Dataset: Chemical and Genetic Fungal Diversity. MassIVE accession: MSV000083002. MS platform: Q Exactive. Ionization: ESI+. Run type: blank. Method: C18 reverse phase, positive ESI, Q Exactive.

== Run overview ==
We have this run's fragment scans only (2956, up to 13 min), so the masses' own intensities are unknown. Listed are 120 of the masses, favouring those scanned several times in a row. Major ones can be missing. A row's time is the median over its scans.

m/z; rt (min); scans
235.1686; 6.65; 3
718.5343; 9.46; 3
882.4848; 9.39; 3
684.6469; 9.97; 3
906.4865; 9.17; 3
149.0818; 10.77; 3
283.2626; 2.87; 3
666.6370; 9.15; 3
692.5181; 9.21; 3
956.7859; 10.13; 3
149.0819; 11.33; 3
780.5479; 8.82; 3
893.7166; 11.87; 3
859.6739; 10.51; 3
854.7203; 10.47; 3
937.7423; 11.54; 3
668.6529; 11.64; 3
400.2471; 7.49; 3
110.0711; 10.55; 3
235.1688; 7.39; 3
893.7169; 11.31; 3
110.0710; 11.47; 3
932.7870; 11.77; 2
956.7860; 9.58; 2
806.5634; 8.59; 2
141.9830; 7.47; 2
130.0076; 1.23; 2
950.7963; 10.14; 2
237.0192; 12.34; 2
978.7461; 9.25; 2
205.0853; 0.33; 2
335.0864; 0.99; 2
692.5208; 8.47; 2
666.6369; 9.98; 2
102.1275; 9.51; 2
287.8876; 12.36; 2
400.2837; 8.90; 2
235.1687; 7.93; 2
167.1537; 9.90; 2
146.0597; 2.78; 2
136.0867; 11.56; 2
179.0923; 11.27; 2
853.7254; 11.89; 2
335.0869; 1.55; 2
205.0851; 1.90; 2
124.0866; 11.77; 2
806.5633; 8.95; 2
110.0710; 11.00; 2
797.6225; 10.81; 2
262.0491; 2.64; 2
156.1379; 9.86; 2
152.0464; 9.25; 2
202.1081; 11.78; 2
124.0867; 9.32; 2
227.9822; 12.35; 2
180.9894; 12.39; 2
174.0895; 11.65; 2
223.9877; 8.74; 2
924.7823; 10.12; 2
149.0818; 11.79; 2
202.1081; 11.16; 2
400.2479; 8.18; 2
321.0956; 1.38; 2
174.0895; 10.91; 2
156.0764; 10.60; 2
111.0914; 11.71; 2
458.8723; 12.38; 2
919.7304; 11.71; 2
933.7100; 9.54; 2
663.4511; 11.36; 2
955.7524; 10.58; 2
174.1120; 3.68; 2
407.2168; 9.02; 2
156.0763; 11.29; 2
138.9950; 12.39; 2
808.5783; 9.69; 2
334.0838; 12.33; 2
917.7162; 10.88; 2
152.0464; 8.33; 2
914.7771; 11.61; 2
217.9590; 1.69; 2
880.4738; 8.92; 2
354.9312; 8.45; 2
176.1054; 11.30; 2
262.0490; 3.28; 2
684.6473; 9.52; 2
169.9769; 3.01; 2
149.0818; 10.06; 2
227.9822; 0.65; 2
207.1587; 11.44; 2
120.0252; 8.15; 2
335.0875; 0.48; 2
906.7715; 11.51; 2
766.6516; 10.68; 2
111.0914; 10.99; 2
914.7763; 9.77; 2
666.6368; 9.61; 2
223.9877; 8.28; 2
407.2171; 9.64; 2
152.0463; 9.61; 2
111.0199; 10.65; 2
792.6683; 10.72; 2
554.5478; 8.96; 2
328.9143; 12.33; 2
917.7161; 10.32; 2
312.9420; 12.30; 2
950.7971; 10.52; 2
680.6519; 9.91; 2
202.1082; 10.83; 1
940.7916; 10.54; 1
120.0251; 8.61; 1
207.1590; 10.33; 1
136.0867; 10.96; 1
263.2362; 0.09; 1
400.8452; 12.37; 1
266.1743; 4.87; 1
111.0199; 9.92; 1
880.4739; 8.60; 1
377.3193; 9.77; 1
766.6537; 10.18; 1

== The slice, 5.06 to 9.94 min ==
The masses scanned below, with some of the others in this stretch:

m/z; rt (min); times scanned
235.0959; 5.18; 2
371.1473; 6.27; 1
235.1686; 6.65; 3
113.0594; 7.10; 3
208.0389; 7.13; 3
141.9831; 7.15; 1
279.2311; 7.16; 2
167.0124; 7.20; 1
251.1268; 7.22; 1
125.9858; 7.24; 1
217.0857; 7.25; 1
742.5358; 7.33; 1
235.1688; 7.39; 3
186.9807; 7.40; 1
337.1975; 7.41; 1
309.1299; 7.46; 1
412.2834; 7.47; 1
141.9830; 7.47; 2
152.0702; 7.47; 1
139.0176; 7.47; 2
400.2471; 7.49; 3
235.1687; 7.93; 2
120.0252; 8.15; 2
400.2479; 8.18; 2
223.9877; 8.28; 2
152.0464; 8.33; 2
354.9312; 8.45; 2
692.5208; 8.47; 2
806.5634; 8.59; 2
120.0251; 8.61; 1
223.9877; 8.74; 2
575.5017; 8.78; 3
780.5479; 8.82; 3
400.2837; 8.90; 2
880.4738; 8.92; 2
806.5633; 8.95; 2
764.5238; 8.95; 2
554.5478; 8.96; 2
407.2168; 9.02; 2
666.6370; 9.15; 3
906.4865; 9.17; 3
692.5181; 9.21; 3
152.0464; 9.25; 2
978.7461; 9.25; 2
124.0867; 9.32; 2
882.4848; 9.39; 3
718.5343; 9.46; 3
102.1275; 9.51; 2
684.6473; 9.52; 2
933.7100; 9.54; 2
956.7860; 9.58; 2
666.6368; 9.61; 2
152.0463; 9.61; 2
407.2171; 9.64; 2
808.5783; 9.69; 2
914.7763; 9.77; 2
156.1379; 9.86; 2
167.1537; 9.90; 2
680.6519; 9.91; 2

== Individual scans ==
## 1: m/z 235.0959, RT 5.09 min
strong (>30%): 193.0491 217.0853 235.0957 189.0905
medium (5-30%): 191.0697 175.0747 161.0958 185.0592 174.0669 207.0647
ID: Likely formula C13H14O4 ([M+H]+, ion C13H15O4+).
Fragment ions: 161.0958: C11H13O+ (C2H2O3 lost); 175.0747: C11H11O2+ (C2H4O2 lost); 185.0592: C12H9O2+; 189.0905: C12H13O2+ (CH2O2 lost); 191.0697: C11H11O3+ (C2H4O lost); 193.0491: C10H9O4+ (C3H6 lost); 207.0647: C11H11O4+ (C2H4 lost); 217.0853: C13H13O3+ (H2O lost); 235.0957: precursor

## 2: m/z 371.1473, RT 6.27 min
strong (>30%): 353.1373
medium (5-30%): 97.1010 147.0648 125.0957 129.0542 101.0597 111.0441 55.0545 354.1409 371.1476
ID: The ion is C21H23O6+.
Fragment ions: 55.0545: C4H7+; 97.1010: C7H13+; 101.0597: C5H9O2+; 111.0441: C6H7O2+; 125.0957: C8H13O+; 129.0542: C6H9O3+; 147.0648: C6H11O4+; 353.1373: C21H21O5+ (H2O lost); 371.1476: precursor

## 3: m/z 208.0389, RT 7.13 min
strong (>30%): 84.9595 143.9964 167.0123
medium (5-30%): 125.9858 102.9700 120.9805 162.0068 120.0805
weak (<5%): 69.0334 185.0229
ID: Probably not a sample metabolite as such: calcium adduct ion, CaC7H10N3O2+. This scan alone may not settle the call.

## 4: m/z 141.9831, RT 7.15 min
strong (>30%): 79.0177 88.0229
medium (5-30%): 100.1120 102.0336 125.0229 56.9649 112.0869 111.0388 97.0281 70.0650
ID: Low-mass fragments fit 79.0177 C5H3O+.

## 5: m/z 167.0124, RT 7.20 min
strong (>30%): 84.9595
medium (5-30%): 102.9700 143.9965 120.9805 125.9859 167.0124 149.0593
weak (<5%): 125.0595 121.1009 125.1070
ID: Reads as inorganic or metal-containing ion.

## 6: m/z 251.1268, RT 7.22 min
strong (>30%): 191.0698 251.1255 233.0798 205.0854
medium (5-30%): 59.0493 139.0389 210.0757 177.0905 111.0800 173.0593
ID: Likely formula C14H18O4 ([M+H]+, ion C14H19O4+).
Fragment ions: 59.0493: C3H7O+ (C11H12O3 lost); 111.0800: C7H11O+ (C7H8O3 lost); 139.0389: C7H7O3+ (C7H12O lost); 173.0593: C11H9O2+; 177.0905: C11H13O2+ (C3H6O2 lost); 191.0698: C11H11O3+ (C3H8O lost); 205.0854: C12H13O3+ (C2H6O lost); 251.1255: precursor

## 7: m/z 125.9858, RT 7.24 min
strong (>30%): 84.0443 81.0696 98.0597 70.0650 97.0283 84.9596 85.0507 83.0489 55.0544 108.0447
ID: No annotation.

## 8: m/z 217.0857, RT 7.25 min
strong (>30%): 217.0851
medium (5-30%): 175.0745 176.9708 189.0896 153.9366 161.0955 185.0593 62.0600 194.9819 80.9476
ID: The ion is C13H13O3+. This ion alone may not settle the call.

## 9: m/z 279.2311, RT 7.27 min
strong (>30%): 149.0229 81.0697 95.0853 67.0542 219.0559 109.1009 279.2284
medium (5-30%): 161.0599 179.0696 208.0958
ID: The ion is C18H31O2+.
Fragment ions: 67.0542: C5H7+; 81.0697: C6H9+ (C12H22O2 lost); 95.0853: C7H11+ (C11H20O2 lost); 109.1009: C8H13+ (C10H18O2 lost); 279.2284: precursor

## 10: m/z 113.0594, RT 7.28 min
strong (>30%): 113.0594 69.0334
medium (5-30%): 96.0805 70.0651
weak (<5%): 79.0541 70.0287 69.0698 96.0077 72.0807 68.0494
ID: Tentatively (Hydroxyethyl)methacrylate, C=C(C)C(=O)OCCO (C6H10O3, [M+H-H2O]+).
Candidates for C6H10O3 [M+H-H2O]+, with the chance of each: (Hydroxyethyl)methacrylate, C=C(C)C(=O)OCCO (67%); none of these (33%)
Fragment ions: 69.0334: C4H5O+ (C2H4O lost); 113.0594: precursor

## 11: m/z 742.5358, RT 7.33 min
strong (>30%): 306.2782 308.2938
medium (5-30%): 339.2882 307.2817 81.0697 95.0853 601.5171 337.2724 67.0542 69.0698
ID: Tentatively LNAPE 18:1/N-18:2, CCCCCC=CCC=CCCCCCCCC(=O)NCCOP(=O)(O)OCC(O)COC(=O)CCCCCCCC=CCCCCCCCC or a related isomer (C41H76NO8P, [M+H]+).
Fragment ions: 67.0542: C5H7+; 69.0698: C5H9+; 81.0697: C6H9+; 95.0853: C7H11+; 306.2782: C20H36NO+; 308.2938: C20H38NO+; 337.2724: C21H37O3+; 339.2882: C21H39O3+; 601.5171: C39H69O4+ (C2H8NO4P lost)

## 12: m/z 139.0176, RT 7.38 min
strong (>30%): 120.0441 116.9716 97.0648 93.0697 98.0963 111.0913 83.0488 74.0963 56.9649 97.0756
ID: Unknown.

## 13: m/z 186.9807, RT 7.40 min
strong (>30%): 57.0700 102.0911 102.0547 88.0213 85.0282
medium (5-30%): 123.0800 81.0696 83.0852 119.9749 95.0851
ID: Not annotated.

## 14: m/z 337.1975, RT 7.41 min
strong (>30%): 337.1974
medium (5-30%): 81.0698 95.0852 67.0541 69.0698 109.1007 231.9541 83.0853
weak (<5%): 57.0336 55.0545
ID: Tentative composition C17H30NaO5+. This ion alone may not settle the call.
Fragment ions: 55.0545: C4H7+; 57.0336: C3H5O+; 67.0541: C5H7+; 69.0698: C5H9+; 81.0698: C6H9+; 83.0853: C6H11+; 95.0852: C7H11+; 109.1007: C8H13+; 337.1974: precursor

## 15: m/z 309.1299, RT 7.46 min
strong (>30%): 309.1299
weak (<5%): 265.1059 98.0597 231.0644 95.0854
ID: Tentative composition C14H22NaO6+. This scan alone may not settle the call.

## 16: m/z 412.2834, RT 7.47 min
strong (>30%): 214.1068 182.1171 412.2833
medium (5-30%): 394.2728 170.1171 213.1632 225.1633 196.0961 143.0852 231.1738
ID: The ion is C26H38NO3+. Class: Prenol lipids.
Fragment ions: 143.0852: C11H11+; 170.1171: C9H16NO2+; 182.1171: C10H16NO2+; 196.0961: C10H14NO3+; 213.1632: C16H21+ (C10H17NO3 lost); 225.1633: C17H21+ (C9H17NO3 lost); 231.1738: C16H23O+ (C10H15NO2 lost); 394.2728: C26H36NO2+ (H2O lost); 412.2833: precursor

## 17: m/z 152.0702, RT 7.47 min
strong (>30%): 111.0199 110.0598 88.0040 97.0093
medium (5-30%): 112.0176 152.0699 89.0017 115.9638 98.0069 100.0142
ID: Likely formula C8H9NO2 ([M+H]+, ion C8H10NO2+). Some main peaks are unassigned, so the spectrum may be mixed.

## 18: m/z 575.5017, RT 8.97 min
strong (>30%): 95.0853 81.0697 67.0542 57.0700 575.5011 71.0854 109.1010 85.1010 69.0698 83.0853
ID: The ion is C37H67O4+. Class: Glycerolipids.
Fragment ions: 57.0700: C4H9+; 67.0542: C5H7+; 69.0698: C5H9+; 71.0854: C5H11+; 81.0697: C6H9+; 83.0853: C6H11+; 85.1010: C6H13+; 95.0853: C7H11+; 109.1010: C8H13+; 575.5011: precursor

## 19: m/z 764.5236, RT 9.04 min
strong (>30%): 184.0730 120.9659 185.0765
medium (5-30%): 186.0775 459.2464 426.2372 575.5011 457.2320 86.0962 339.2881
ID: Precursor ion composition C43H75NO8P+; no structure assigned.
Fragment ions: 86.0962: C5H12N+; 184.0730: C5H15NO4P+; 339.2881: C21H39O3+; 575.5011: C37H67O4+ (C6H8NO4P lost)

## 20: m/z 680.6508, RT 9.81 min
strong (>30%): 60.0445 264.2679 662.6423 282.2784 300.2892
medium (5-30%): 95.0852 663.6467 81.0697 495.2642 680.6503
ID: Likely formula C43H85NO4 ([M+H]+, ion C43H86NO4+).
Fragment ions: 60.0445: C2H6NO+; 81.0697: C6H9+; 95.0852: C7H11+; 264.2679: C18H34N+; 282.2784: C18H36NO+; 300.2892: C18H38NO2+; 662.6423: C43H84NO3+ (H2O lost); 680.6503: precursor

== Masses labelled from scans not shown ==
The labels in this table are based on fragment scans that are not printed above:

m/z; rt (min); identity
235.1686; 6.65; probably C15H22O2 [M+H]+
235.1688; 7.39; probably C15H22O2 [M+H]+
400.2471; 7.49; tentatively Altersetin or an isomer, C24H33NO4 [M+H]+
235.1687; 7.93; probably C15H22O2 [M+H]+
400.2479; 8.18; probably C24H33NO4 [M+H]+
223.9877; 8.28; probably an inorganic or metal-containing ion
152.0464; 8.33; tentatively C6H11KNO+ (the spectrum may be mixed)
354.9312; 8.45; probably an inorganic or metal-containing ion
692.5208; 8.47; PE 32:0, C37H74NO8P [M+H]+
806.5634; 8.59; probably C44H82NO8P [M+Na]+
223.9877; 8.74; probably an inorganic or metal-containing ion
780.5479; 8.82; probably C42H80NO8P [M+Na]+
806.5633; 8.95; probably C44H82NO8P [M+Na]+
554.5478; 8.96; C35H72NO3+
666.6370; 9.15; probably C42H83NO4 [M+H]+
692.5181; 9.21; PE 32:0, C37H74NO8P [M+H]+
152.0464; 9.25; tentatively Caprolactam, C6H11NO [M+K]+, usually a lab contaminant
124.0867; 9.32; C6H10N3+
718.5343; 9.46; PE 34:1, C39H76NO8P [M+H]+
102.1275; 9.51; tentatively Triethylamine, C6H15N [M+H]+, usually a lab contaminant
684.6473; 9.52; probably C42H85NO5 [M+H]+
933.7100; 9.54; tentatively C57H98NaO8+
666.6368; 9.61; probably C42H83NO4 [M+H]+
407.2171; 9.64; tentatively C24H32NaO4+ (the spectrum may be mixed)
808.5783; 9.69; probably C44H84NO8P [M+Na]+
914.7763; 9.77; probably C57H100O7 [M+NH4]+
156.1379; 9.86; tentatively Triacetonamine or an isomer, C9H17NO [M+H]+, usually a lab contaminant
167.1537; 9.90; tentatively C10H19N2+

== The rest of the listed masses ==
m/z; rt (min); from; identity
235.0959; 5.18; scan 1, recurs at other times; probably C13H14O4 [M+H]+ (perhaps background, or a peak's tail)
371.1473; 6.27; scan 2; C21H23O6+
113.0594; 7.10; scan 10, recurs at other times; tentatively (Hydroxyethyl)methacrylate, C6H10O3 [M+H-H2O]+, usually a lab contaminant (perhaps background, or a peak's tail)
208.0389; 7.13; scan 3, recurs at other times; probably a calcium adduct ion (perhaps background, or a peak's tail)
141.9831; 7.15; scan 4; unknown
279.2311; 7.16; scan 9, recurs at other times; C18H31O2+ (perhaps background, or a peak's tail)
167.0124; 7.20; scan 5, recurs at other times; probably an inorganic or metal-containing ion (perhaps background, or a peak's tail)
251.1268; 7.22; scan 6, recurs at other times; probably C14H18O4 [M+H]+ (perhaps background, or a peak's tail)
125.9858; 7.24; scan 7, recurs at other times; unknown (perhaps background, or a peak's tail)
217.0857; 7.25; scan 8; probably C13H13O3+
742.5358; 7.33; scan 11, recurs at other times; tentatively LNAPE 18:1/N-18:2 or an isomer, C41H76NO8P [M+H]+ (perhaps background, or a peak's tail)
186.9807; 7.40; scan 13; unknown
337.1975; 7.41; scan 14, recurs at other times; tentatively C17H30NaO5+ (perhaps background, or a peak's tail)
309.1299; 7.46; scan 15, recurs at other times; tentatively C14H22NaO6+ (perhaps background, or a peak's tail)
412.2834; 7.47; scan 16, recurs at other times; C26H38NO3+ (perhaps background, or a peak's tail)
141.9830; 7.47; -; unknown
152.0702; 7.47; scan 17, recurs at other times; probably C8H9NO2 [M+H]+ (the spectrum may be mixed) (perhaps background, or a peak's tail)
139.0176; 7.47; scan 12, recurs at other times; unknown (perhaps background, or a peak's tail)
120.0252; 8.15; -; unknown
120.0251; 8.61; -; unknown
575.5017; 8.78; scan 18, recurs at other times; C37H67O4+ (perhaps background, or a peak's tail)
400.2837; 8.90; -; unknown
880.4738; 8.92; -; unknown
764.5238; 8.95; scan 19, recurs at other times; C43H75NO8P+ (perhaps background, or a peak's tail)
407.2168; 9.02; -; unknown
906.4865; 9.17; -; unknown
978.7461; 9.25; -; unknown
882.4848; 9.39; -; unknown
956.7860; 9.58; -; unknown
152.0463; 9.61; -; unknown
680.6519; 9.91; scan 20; probably C43H85NO4 [M+H]+